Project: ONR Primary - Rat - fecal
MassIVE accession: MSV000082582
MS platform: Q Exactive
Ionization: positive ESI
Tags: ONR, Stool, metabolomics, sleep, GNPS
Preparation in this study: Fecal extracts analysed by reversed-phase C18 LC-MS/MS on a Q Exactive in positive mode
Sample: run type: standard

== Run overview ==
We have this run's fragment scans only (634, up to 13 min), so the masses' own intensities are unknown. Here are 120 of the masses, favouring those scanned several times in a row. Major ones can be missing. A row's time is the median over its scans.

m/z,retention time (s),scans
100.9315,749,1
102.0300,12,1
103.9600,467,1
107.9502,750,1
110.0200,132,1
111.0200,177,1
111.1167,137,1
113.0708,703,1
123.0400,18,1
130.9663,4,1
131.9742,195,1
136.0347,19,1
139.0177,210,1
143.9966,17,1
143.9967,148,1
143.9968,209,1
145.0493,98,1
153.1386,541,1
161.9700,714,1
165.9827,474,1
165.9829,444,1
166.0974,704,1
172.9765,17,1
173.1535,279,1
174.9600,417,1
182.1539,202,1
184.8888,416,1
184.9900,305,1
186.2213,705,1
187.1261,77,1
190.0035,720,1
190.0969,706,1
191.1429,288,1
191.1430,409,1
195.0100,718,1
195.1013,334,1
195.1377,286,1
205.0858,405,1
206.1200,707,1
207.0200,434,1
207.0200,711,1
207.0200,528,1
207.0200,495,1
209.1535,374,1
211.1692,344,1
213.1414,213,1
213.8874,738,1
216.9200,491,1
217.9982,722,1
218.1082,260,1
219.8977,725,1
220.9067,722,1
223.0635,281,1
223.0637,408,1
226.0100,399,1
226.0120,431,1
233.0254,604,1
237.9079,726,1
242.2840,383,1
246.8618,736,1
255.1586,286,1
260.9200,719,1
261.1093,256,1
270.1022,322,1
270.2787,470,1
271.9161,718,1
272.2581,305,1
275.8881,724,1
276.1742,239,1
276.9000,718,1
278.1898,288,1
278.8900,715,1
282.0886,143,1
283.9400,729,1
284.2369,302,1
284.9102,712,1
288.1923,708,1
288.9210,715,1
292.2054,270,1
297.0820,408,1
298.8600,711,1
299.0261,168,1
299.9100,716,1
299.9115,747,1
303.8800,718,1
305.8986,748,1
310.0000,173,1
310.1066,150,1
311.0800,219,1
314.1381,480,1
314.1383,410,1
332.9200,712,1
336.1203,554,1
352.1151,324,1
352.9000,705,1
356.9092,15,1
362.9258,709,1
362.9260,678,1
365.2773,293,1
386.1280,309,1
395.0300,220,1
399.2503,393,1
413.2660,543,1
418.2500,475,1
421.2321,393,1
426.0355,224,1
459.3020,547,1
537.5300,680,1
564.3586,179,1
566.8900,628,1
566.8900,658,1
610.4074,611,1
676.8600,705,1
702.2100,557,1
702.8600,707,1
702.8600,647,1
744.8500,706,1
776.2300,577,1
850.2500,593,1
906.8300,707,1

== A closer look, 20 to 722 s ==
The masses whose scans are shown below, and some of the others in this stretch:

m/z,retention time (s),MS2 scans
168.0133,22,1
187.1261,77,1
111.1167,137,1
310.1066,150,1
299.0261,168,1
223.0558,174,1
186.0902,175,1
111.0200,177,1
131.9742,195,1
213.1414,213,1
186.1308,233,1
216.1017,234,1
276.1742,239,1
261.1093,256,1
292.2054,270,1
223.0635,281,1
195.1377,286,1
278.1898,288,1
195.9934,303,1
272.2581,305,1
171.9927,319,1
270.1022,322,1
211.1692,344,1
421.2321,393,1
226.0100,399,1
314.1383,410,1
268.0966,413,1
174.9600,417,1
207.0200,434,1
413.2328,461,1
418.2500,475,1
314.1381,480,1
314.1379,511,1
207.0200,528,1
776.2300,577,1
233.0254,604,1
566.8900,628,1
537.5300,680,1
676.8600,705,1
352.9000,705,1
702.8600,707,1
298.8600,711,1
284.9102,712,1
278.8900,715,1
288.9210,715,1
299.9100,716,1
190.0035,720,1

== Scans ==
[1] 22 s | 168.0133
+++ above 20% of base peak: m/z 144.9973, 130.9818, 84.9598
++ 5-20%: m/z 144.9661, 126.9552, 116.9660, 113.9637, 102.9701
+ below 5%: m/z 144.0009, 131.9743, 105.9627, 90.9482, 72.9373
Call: Reads as inorganic or metal-containing ion.

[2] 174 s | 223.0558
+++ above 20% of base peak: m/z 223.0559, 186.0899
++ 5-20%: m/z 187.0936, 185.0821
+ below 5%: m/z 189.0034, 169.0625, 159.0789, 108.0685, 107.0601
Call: Likely formula C10H9ClN4 ([M+H]+, ion C10H10ClN4+). The selected precursor is its M+2 isotope peak.

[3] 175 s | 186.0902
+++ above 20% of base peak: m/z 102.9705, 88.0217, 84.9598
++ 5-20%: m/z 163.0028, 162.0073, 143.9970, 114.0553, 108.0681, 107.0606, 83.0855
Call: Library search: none. No confident formula.

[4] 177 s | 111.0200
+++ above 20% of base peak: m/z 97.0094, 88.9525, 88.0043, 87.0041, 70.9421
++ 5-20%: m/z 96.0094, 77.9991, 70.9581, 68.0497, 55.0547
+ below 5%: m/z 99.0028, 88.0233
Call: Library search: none. No confident formula.

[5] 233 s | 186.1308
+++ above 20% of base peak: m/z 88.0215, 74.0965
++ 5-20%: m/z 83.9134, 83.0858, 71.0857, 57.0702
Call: Ion formula probably C10H20NS+.
Annotated peaks:
- m/z 88.0215 C3H6NS+ (C7H14 lost)
- m/z 83.0858 C6H11+
- m/z 74.0965 C4H12N+
- m/z 71.0857 C5H11+
- m/z 57.0702 C4H9+

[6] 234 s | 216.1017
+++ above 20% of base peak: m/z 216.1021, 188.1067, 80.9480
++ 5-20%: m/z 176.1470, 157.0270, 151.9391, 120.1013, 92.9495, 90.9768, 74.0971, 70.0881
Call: Ion formula probably C13H14NO2+.

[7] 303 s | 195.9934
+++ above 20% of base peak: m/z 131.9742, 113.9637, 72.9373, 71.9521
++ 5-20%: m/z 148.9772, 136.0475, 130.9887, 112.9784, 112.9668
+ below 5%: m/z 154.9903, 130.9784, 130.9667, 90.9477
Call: Reads as inorganic or metal-containing ion.

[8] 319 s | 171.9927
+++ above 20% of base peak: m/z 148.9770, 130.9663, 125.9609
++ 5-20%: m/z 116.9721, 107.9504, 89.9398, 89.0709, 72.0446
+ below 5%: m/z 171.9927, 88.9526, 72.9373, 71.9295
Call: Reads as inorganic or metal-containing ion.

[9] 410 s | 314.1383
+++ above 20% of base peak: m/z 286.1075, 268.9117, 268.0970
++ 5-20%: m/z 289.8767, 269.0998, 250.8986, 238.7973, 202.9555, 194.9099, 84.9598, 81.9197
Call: [M+H]+ of C18H19NO4; probably Coumarin 314, CCOC(=O)c1cc2cc3c4c(c2oc1=O)CCCN4CCC3 or a near isomer. Class: Coumarins and derivatives.
Annotated peaks:
- m/z 286.1075 C16H16NO4+ (C2H4 lost)
- m/z 268.0970 C16H14NO3+ (C2H6O lost)
Possible structures for C18H19NO4 [M+H]+ (probability):
- Coumarin 314, CCOC(=O)c1cc2cc3c4c(c2oc1=O)CCCN4CCC3 (0.43)
- none of these (0.57)

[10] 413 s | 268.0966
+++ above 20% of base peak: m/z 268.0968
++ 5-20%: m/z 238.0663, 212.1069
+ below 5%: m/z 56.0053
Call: Ion formula probably C16H14NO3+.

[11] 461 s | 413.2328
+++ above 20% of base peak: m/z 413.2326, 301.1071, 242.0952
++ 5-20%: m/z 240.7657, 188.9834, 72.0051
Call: Likely formula C20H38O5S ([M+Na]+, ion C20H38NaO5S+).
Annotated peaks:
- m/z 413.2326 C20H38NaO5S+ precursor
- m/z 301.1071 C12H22NaO5S+
Possible structures for C20H38O5S [M+Na]+ (probability):
- CCCCC(CC)COC(=O)CS(=O)CC(=O)OCC(CC)CCCC (in silico) (0.11)
- none of these (0.89)

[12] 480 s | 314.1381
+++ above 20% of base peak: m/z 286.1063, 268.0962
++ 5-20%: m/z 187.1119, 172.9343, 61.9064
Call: [M+H]+ of C18H19NO4, probably Coumarin 314, CCOC(=O)c1cc2cc3c4c(c2oc1=O)CCCN4CCC3.
Annotated peaks:
- m/z 286.1063 C16H16NO4+ (C2H4 lost)
- m/z 268.0962 C16H14NO3+ (C2H6O lost)
- m/z 187.1119 C13H15O+
Possible structures for C18H19NO4 [M+H]+ (probability):
- Coumarin 314, CCOC(=O)c1cc2cc3c4c(c2oc1=O)CCCN4CCC3 (0.82)
- CCOC(=O)c1c(-c2ccccc2)c(C(C)=O)c(=O)n(C)c1C (0.03)
- none of these (0.15)

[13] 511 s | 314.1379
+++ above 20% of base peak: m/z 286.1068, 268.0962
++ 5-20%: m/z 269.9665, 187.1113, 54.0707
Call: Coumarin 314, CCOC(=O)c1cc2cc3c4c(c2oc1=O)CCCN4CCC3; C18H19NO4, [M+H]+. No standard was run. Class: Coumarins and derivatives.
Annotated peaks:
- m/z 286.1068 C16H16NO4+ (C2H4 lost)
- m/z 268.0962 C16H14NO3+ (C2H6O lost)
- m/z 187.1113 C13H15O+
Possible structures for C18H19NO4 [M+H]+ (probability):
- Coumarin 314, CCOC(=O)c1cc2cc3c4c(c2oc1=O)CCCN4CCC3 (0.96)
- none of these (0.04)

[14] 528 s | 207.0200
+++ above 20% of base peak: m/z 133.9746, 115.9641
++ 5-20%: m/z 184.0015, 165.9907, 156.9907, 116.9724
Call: Reads as inorganic or metal-containing ion.

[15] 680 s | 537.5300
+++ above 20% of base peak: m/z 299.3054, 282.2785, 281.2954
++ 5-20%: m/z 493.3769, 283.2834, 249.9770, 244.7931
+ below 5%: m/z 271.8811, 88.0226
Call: [M+H]+ of C34H68N2O2; a weak lead is N-[2-(hexadecanoylamino)ethyl]hexadecanamide, CCCCCCCCCCCCCCCC(=O)NCCNC(=O)CCCCCCCCCCCCCCC or something close to it. Class: Fatty Acyls.
Annotated peaks:
- m/z 299.3054 C18H39N2O+
- m/z 282.2785 C18H36NO+
- m/z 281.2954 C18H37N2+

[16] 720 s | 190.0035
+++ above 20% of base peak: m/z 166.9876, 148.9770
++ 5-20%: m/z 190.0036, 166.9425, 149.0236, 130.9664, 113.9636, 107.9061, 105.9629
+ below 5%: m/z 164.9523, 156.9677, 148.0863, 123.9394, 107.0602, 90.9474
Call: Reads as inorganic or metal-containing ion.

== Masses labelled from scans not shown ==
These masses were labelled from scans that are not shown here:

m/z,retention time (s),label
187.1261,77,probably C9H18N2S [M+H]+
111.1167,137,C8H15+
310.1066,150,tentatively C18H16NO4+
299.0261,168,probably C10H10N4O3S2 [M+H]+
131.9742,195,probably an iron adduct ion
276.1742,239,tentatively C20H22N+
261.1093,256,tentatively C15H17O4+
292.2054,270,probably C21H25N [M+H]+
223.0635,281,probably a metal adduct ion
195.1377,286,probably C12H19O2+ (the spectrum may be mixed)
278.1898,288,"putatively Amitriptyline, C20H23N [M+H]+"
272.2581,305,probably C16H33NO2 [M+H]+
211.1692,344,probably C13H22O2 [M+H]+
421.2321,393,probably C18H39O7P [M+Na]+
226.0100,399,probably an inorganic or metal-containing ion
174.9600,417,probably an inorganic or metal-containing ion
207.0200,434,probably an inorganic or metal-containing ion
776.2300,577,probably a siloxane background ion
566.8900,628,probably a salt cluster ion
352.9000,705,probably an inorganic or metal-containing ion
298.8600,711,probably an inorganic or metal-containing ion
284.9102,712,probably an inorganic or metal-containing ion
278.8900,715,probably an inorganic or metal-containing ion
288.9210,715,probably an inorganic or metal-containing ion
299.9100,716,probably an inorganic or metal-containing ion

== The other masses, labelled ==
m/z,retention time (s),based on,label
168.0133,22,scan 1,probably an inorganic or metal-containing ion
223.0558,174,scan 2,perhaps an isotope peak of C10H10ClN4+
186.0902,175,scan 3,unassigned
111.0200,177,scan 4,unassigned
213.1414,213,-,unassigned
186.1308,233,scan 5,tentatively C10H20NS+
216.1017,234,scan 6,tentatively C13H14NO2+
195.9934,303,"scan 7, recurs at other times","probably an inorganic or metal-containing ion (perhaps background, or a peak's tail)"
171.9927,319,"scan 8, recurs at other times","probably an inorganic or metal-containing ion (perhaps background, or a peak's tail)"
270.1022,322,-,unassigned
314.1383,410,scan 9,"likely Coumarin 314 or an isomer, C18H19NO4 [M+H]+, usually a lab contaminant"
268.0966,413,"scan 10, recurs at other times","tentatively C16H14NO3+ (perhaps background, or a peak's tail)"
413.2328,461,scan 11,probably C20H38O5S [M+Na]+
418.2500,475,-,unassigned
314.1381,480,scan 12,"likely Coumarin 314, C18H19NO4 [M+H]+, usually a lab contaminant"
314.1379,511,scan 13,"Coumarin 314, C18H19NO4 [M+H]+, usually a lab contaminant"
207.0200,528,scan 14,probably an inorganic or metal-containing ion
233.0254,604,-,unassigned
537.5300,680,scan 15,"tentatively N-[2-(hexadecanoylamino)ethyl]hexadecanamide or an isomer, C34H68N2O2 [M+H]+, usually a lab contaminant"
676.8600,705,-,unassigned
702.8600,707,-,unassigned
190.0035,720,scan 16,probably an inorganic or metal-containing ion